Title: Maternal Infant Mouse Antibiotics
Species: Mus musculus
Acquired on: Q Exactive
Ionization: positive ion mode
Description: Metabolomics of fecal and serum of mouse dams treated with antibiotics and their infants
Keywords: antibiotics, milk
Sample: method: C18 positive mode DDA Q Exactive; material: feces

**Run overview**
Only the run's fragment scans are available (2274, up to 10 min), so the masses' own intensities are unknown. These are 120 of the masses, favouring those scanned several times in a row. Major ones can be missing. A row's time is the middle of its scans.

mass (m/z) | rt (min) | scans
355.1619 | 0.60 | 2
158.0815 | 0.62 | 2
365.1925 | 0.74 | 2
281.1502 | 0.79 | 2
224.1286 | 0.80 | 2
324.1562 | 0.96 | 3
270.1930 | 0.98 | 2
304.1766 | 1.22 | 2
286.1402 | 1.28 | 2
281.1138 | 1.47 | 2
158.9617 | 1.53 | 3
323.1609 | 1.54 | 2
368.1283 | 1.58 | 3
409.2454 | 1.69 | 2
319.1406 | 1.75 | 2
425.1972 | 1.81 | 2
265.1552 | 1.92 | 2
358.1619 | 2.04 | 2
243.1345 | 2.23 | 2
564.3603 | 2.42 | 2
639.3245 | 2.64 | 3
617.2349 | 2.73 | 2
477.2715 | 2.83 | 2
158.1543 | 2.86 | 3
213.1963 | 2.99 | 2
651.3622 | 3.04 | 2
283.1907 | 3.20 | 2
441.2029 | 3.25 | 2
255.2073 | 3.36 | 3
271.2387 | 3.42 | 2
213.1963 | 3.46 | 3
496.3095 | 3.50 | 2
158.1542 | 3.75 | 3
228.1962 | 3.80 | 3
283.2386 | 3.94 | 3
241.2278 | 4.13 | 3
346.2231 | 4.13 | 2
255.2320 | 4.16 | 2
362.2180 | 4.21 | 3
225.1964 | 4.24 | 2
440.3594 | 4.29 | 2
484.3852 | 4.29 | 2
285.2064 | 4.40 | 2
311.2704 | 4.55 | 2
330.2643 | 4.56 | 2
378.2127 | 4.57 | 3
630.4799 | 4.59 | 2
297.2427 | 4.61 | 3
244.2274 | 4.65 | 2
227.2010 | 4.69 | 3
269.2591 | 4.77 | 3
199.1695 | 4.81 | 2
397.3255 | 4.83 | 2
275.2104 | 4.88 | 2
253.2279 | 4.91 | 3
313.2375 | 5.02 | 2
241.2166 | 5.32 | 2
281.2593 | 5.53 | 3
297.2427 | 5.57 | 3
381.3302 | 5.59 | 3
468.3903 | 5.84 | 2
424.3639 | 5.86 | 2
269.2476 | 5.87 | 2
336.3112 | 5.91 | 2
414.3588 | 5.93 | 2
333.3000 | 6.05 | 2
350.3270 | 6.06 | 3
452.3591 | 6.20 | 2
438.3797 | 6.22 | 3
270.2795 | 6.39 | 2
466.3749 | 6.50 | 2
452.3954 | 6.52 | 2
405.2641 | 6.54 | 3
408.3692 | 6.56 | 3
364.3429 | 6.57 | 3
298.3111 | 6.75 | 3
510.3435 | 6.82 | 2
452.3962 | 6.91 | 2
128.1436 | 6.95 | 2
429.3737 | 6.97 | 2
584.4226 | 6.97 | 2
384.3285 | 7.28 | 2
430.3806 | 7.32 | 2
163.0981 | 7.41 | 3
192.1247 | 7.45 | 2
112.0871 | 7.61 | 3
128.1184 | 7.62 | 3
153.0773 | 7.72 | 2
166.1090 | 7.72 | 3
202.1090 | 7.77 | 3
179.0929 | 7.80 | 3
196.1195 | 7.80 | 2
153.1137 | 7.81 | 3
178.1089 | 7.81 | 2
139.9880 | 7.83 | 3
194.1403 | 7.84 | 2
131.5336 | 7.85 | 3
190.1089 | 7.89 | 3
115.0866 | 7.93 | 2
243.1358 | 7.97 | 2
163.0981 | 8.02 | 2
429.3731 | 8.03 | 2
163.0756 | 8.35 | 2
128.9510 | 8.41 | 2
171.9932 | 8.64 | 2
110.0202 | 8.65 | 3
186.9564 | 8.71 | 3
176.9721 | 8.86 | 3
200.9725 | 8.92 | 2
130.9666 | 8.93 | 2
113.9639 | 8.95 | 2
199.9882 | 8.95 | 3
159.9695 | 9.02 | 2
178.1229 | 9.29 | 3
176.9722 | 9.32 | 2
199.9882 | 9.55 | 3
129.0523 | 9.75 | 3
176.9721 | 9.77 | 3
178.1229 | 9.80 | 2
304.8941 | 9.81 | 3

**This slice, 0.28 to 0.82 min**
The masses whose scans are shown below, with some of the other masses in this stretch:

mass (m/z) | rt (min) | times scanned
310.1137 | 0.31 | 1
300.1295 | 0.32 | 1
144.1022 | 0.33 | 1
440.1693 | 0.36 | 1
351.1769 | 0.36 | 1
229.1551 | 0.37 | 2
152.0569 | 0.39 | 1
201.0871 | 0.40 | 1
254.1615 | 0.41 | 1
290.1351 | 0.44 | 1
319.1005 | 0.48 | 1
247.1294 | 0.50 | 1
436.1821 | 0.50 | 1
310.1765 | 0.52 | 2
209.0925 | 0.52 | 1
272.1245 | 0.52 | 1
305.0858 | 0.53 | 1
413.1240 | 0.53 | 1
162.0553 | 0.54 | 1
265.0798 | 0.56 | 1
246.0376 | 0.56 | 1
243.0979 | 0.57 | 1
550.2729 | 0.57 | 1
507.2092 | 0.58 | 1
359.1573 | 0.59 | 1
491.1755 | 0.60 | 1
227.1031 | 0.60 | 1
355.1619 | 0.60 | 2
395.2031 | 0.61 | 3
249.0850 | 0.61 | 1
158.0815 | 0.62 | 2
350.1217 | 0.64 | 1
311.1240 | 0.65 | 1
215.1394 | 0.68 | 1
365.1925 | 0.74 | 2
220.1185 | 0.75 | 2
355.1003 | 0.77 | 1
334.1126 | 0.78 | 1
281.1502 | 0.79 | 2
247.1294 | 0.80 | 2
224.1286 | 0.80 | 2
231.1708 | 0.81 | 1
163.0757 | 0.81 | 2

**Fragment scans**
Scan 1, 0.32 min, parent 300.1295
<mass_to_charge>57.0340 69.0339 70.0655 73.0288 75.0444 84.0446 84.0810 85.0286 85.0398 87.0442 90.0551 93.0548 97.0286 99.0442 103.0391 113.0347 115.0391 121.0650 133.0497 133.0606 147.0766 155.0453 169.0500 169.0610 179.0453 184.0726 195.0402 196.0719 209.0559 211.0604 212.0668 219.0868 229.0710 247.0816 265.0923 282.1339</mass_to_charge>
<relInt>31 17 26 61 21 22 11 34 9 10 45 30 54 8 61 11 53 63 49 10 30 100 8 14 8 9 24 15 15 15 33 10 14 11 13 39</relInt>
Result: Composition C10H22NO9+; not identified further.
Assigned peaks: 57.0340 = C3H5O+; 69.0339 = C4H5O+; 73.0288 = C3H5O2+; 75.0444 = C3H7O2+; 85.0286 = C4H5O2+; 87.0442 = C4H7O2+; 93.0548 = C3H9O3+; 97.0286 = C5H5O2+; 99.0442 = C5H7O2+; 103.0391 = C4H7O3+; 115.0391 = C5H7O3+; 121.0650 = C8H9O+; 133.0497 = C5H9O4+; 169.0500 = C8H9O4+; 211.0604 = C10H11O5+; 219.0868 = C9H15O6+; 229.0710 = C10H13O6+; 247.0816 = C10H15O7+; 265.0923 = C10H17O8+

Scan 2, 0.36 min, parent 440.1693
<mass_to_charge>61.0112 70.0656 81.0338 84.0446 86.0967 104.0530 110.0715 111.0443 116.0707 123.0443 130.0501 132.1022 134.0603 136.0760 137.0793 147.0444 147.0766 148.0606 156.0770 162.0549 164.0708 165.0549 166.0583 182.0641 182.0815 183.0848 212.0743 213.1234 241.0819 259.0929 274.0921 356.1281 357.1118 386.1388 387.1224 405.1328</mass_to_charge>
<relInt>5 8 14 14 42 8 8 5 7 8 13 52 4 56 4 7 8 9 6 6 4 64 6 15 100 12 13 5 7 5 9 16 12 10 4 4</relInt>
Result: Losses from the precursor: 3 H2O to 386.1388. By mass alone: 156.0770 C6H10N3O2+, 148.0606 C5H10NO4+, 147.0766 C5H11N2O3+, 136.0760 C8H10NO+, 132.1022 C6H14NO2+, 130.0501 C5H8NO3+, 123.0443 C7H7O2+, 116.0707 C5H10NO2+, 110.0715 C5H8N3+, 86.0967 C5H12N+, 84.0446 C4H6NO+, 81.0338 C5H5O+, 70.0656 C4H8N+.

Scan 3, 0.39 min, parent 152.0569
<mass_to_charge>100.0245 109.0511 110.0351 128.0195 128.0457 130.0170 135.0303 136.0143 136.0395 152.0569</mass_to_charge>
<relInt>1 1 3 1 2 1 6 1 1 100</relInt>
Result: Composition C5H6N5O+; not identified further. A better scan would help confirm this.
Assigned peaks: 109.0511 = C4H5N4+; 110.0351 = C4H4N3O+; 135.0303 = C5H3N4O+; 152.0569 = precursor

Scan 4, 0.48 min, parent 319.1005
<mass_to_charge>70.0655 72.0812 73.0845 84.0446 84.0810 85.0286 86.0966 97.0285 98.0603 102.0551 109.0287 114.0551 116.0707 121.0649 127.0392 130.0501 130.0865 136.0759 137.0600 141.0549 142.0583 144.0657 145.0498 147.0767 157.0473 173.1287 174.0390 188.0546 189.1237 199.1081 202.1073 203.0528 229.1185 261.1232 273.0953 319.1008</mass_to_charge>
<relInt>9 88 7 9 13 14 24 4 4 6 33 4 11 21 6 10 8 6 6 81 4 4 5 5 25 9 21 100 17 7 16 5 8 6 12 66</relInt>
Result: Losses from the precursor: CH2O2 to 273.0953, C6H10O5 to 157.0473. By mass alone: 147.0767 C5H11N2O3+, 145.0498 C6H9O4+, 141.0549 C7H9O3+, 137.0600 C8H9O2+, 136.0759 C8H10NO+, 130.0865 C6H12NO2+, 130.0501 C5H8NO3+, 127.0392 C6H7O3+, 121.0649 C8H9O+, 116.0707 C5H10NO2+, 109.0287 C6H5O2+, 102.0551 C4H8NO2+, 86.0966 C5H12N+, 85.0286 C4H5O2+, 84.0810 C5H10N+, 84.0446 C4H6NO+, 72.0812 C4H10N+, 70.0655 C4H8N+.

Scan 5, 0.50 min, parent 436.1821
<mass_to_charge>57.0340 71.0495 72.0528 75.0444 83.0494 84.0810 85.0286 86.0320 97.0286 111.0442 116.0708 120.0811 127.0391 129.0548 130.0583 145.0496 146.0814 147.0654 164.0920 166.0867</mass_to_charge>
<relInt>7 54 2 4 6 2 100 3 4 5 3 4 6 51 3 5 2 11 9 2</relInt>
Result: [M+NH4]+ of C18H26O11; a weak lead is CC1OC(OCC2OC(Oc3ccc(O)cc3)C(O)C(O)C2O)C(O)C(O)C1O or something close to it.
Assigned peaks: 57.0340 = C3H5O+; 71.0495 = C4H7O+; 83.0494 = C5H7O+; 85.0286 = C4H5O2+; 111.0442 = C6H7O2+; 127.0391 = C6H7O3+; 129.0548 = C6H9O3+; 145.0496 = C6H9O4+; 147.0654 = C6H11O4+; 164.0920 = C6H14NO4+
Chance of each structure for C18H26O11 [M+NH4]+: CC1OC(OCC2OC(Oc3ccc(O)cc3)C(O)C(O)C2O)C(O)C(O)C1O: 0.36; CC1OC(OC2C(Oc3ccc(O)cc3)OC(CO)C(O)C2O)C(O)C(O)C1O (in silico): 0.04; none of these: 0.60

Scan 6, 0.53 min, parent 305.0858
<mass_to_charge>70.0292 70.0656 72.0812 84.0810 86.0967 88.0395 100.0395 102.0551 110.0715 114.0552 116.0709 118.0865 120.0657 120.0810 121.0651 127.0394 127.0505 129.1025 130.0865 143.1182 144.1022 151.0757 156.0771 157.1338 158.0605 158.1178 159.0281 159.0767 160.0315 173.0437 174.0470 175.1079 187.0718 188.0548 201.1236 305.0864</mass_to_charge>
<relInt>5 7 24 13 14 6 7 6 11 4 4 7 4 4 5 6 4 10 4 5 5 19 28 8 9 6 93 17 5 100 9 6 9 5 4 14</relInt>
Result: Likely formula C11H14N4O5 ([M+Na]+, ion C11H14N4NaO5+). A better scan would help confirm this.
Assigned peaks: 70.0292 = C3H4NO+; 70.0656 = C4H8N+; 72.0812 = C4H10N+; 84.0810 = C5H10N+; 86.0967 = C5H12N+; 88.0395 = C3H6NO2+; 100.0395 = C4H6NO2+; 102.0551 = C4H8NO2+; 110.0715 = C5H8N3+; 114.0552 = C5H8NO2+; 116.0709 = C5H10NO2+; 118.0865 = C5H12NO2+; 120.0810 = C8H10N+; 121.0651 = C8H9O+; 127.0394 = C6H7O3+; 127.0505 = C5H7N2O2+; 151.0757 = C9H11O2+; 156.0771 = C6H10N3O2+; 158.0605 = C10H8NO+; 159.0281 = C5H4N4NaO+; 159.0767 = C6H11N2O3+; 173.0437 = C6H6N4NaO+; 187.0718 = C7H11N2O4+; 188.0548 = C7H10NO5+; 305.0864 = precursor

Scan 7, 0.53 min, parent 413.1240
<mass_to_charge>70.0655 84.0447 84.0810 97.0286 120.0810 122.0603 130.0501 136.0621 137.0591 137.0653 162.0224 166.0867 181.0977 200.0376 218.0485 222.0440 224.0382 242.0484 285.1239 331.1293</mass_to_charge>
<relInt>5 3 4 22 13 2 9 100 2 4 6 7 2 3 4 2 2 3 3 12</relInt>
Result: Likely formula C15H20N6O6S ([M+H]+, ion C15H21N6O6S+).
Assigned peaks: 70.0655 = C4H8N+; 97.0286 = C5H5O2+; 120.0810 = C8H10N+; 130.0501 = C5H8NO3+; 136.0621 = C5H6N5+; 162.0224 = C5H8NO3S+; 166.0867 = C9H12NO2+
Chance of each structure for C15H20N6O6S [M+H]+: CC(=O)NC(CSCC1OC(n2cnc3c(N)ncnc32)C(O)C1O)C(=O)O (in silico): 0.22; none of these: 0.78

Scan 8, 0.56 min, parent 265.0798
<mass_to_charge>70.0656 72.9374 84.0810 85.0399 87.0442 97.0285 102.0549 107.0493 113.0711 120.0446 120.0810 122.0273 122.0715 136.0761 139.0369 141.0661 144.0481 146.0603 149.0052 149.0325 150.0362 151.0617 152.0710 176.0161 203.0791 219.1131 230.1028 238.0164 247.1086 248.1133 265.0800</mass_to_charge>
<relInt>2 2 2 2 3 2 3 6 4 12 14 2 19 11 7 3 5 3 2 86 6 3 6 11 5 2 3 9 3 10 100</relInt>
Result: Likely formula C10H14N2O5 ([M+Na]+, ion C10H14N2NaO5+).
Assigned peaks: 107.0493 = C7H7O+; 113.0711 = C5H9N2O+; 120.0446 = C7H6NO+; 120.0810 = C8H10N+; 136.0761 = C8H10NO+; 139.0369 = C5H8NaO3+; 149.0325 = C5H6N2NaO2+; 152.0710 = C8H10NO2+; 203.0791 = C9H12N2NaO2+; 265.0800 = precursor
Chance of each structure for C10H14N2O5 [M+Na]+: Thymidine, Cc1cn(C2CC(O)C(CO)O2)c(=O)[nH]c1=O: 0.48; Cc1cn(C2OCC(O)C2CO)c(=O)nc1O: 0.04; none of these: 0.48

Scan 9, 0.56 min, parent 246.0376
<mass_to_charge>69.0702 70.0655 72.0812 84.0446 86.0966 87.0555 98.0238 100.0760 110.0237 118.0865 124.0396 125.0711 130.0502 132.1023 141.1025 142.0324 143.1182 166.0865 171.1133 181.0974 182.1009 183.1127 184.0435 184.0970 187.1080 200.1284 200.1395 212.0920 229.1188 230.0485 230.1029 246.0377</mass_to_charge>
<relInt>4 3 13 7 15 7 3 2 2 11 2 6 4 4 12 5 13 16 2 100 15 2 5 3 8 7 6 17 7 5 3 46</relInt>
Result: Ion formula probably C10H9NNaO5+. Another ion of the same compound would help confirm this. Some main peaks are unassigned, so the spectrum may be mixed.

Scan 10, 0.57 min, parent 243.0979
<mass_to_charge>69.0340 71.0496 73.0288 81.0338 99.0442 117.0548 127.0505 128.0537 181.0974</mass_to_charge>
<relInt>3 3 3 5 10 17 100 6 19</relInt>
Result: Appears at about the same time as scan 8, and the two masses fit one molecule, C10H14N2O5, as [M+Na]+ there and [M+H]+ here. Neutral formula C10H14N2O5 ([M+H]+); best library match Thymidine, SMILES O=c1[nH]c(=O)c(C)cn1C1CC(O)C(CO)O1.
Assigned peaks: 69.0340 = C4H5O+; 71.0496 = C4H7O+; 73.0288 = C3H5O2+; 81.0338 = C5H5O+; 99.0442 = C5H7O2+; 117.0548 = C5H9O3+ (piece *C1CC(O)C(CO)O1); 127.0505 = C5H7N2O2+ (piece *n1cc(C)c(=O)[nH]c1=O)

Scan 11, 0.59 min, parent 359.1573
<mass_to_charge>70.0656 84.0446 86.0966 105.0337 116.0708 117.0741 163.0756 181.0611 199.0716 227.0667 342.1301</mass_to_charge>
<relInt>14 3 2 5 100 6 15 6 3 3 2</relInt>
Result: Candidate ion formulas, none certain: C14H23N4O7+, score 0.67; C12H28N2O8P+, score 0.17. If right, neutral C14H22N4O7, [M+H]+. If C14H23N4O7+: fragments: 181.0611 C8H9N2O3+, 163.0756 C10H11O2+, 116.0708 C5H10NO2+, 105.0337 C7H5O+, 70.0656 C4H8N+.

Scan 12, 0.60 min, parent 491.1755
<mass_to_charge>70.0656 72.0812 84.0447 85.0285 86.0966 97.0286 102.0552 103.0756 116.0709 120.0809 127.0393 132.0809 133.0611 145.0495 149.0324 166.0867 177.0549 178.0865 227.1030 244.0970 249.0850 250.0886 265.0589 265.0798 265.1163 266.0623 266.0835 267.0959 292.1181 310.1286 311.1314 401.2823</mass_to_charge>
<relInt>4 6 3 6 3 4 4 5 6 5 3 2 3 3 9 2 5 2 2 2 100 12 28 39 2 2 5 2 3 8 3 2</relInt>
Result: By mass alone: 120.0809 C8H10N+, 116.0709 C5H10NO2+, 103.0756 C5H11O2+, 85.0285 C4H5O2+, 72.0812 C4H10N+.

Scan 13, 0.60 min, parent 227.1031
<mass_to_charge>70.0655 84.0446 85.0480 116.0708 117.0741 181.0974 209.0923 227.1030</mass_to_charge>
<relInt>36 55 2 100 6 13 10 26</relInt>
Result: Neutral formula C10H14N2O4 ([M+H]+); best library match PyroGlu-Pro, SMILES O=C1CCC(C(=O)N2CCCC2C(=O)O)N1.
Assigned peaks: 70.0655 = C4H8N+ pyrrolinium (proline/pyrrolidine immonium); 84.0446 = C4H6NO+ (piece *C1CCC(=O)N1); 116.0708 = C5H10NO2+; 181.0974 = C9H13N2O2+; 209.0923 = C10H13N2O3+; 227.1030 = precursor

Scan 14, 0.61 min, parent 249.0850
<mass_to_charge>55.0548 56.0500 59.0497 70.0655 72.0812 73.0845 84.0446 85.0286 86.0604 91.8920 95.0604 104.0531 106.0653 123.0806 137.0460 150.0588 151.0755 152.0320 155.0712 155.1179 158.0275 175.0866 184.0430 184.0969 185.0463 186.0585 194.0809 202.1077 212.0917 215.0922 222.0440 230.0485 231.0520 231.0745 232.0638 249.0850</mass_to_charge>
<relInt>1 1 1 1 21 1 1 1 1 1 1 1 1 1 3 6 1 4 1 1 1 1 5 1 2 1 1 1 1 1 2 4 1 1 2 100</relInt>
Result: Appears at about the same time as scan 13, and the two masses fit one molecule, C10H14N2O4, as [M+H]+ there and [M+Na]+ here. [M+Na]+ of C10H14N2O4; a weak lead is PyroGlu-Pro, O=C1CCC(C(=O)N2CCCC2C(=O)O)N1 or something close to it. Another ion of the same compound would help confirm this.
Assigned peaks: 55.0548 = C4H7+; 56.0500 = C3H6N+; 59.0497 = C3H7O+; 72.0812 = C4H10N+; 84.0446 = C4H6NO+; 85.0286 = C4H5O2+; 86.0604 = C4H8NO+; 95.0604 = C5H7N2+; 151.0755 = C9H11O2+; 152.0320 = C5H7NNaO3+; 155.0712 = C8H11O3+; 194.0809 = C10H12NO3+; 231.0745 = C10H12N2NaO3+; 249.0850 = precursor

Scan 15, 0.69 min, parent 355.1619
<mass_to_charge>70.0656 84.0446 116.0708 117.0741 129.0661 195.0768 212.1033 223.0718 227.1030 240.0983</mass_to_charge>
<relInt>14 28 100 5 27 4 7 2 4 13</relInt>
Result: Likely formula C15H22N4O6 ([M+H]+, ion C15H23N4O6+). Class: Polypeptides.
Assigned peaks: 70.0656 = C4H8N+; 84.0446 = C4H6NO+; 116.0708 = C5H10NO2+; 129.0661 = C5H9N2O2+; 195.0768 = C9H11N2O3+; 212.1033 = C9H14N3O3+; 227.1030 = C10H15N2O4+; 240.0983 = C10H14N3O4+
Chance of each structure for C15H22N4O6 [M+H]+: NC(=O)CCC(NC(=O)C1CCC(=O)N1)C(=O)N1CCCC1C(=O)O (in silico): 0.22; none of these: 0.78

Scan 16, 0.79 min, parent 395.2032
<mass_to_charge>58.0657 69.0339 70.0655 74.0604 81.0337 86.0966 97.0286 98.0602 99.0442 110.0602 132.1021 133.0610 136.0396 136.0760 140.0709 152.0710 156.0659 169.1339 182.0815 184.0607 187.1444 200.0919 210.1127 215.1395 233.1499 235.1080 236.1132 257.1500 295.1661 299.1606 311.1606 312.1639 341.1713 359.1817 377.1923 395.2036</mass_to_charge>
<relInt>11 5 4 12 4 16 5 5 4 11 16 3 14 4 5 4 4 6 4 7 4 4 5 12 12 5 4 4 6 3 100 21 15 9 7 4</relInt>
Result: Likely formula C16H30N2O9 ([M+H]+, ion C16H31N2O9+).
Assigned peaks: 58.0657 = C3H8N+; 69.0339 = C4H5O+; 74.0604 = C3H8NO+; 81.0337 = C5H5O+; 86.0966 = C5H12N+; 97.0286 = C5H5O2+; 98.0602 = C5H8NO+; 110.0602 = C6H8NO+; 132.1021 = C6H14NO2+; 136.0396 = C7H6NO2+; 140.0709 = C7H10NO2+; 169.1339 = C9H17N2O+; 182.0815 = C9H12NO3+; 184.0607 = C8H10NO4+; 187.1444 = C9H19N2O2+; 200.0919 = C9H14NO4+; 210.1127 = C11H16NO3+; 215.1395 = C10H19N2O3+; 233.1499 = C10H21N2O4+; 257.1500 = C12H21N2O4+; 295.1661 = C15H23N2O4+; 311.1606 = C15H23N2O5+; 341.1713 = C16H25N2O6+; 359.1817 = C16H27N2O7+; 377.1923 = C16H29N2O8+; 395.2036 = precursor

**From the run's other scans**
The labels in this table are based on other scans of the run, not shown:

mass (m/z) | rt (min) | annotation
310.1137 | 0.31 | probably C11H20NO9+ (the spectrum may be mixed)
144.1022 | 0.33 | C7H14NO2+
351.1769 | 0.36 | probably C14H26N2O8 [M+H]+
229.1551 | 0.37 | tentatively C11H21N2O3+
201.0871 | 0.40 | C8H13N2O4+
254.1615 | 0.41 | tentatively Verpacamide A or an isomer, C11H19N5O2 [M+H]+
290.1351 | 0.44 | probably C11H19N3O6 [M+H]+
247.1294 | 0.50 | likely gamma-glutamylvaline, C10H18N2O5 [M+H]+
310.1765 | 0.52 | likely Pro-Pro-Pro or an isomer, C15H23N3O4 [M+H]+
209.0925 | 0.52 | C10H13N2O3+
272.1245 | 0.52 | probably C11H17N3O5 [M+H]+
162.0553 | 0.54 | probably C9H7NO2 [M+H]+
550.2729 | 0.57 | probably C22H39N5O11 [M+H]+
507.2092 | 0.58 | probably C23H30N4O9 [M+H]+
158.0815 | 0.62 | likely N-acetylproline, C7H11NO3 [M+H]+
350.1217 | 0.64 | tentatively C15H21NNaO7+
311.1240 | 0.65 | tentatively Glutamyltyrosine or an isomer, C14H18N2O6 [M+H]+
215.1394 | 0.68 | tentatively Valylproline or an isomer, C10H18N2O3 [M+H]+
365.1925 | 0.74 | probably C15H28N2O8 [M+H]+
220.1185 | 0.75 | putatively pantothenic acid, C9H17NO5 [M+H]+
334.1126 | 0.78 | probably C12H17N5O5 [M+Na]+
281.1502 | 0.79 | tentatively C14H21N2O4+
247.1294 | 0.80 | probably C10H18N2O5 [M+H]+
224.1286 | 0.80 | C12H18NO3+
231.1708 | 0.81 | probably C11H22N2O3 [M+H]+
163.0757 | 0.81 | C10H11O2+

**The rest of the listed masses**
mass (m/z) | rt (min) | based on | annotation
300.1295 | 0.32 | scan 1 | C10H22NO9+
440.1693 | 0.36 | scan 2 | unknown
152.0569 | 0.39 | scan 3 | probably C5H6N5O+
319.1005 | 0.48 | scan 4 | unknown
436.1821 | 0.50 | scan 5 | tentatively CC1OC(OCC2OC(Oc3ccc(O)cc3)C(O)C(O)C2O)C(O)C(O)C1O or an isomer, C18H26O11 [M+NH4]+
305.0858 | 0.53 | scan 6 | probably C11H14N4O5 [M+Na]+
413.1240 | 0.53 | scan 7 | probably C15H20N6O6S [M+H]+
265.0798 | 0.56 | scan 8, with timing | probably [M+Na]+ of the molecule that gives 243.0979 (putatively Thymidine)
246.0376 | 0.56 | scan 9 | tentatively C10H9NNaO5+ (the spectrum may be mixed)
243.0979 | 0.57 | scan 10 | putatively Thymidine, C10H14N2O5 [M+H]+
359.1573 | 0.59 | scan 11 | unknown
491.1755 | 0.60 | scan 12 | unknown
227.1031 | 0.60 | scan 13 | putatively PyroGlu-Pro, C10H14N2O4 [M+H]+
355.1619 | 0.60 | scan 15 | probably C15H22N4O6 [M+H]+
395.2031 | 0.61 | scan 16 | probably C16H30N2O9 [M+H]+
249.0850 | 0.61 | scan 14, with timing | probably [M+Na]+ of the molecule that gives 227.1031 (putatively PyroGlu-Pro)
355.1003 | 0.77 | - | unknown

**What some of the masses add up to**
- At 0.57 min, 2 masses probably come from one molecule, putatively Thymidine (C10H14N2O5): 243.0979 [M+H]+ and 265.0798 [M+Na]+.
- At 0.60 min, 2 masses probably come from one molecule, putatively PyroGlu-Pro (C10H14N2O4): 227.1031 [M+H]+ and 249.0850 [M+Na]+.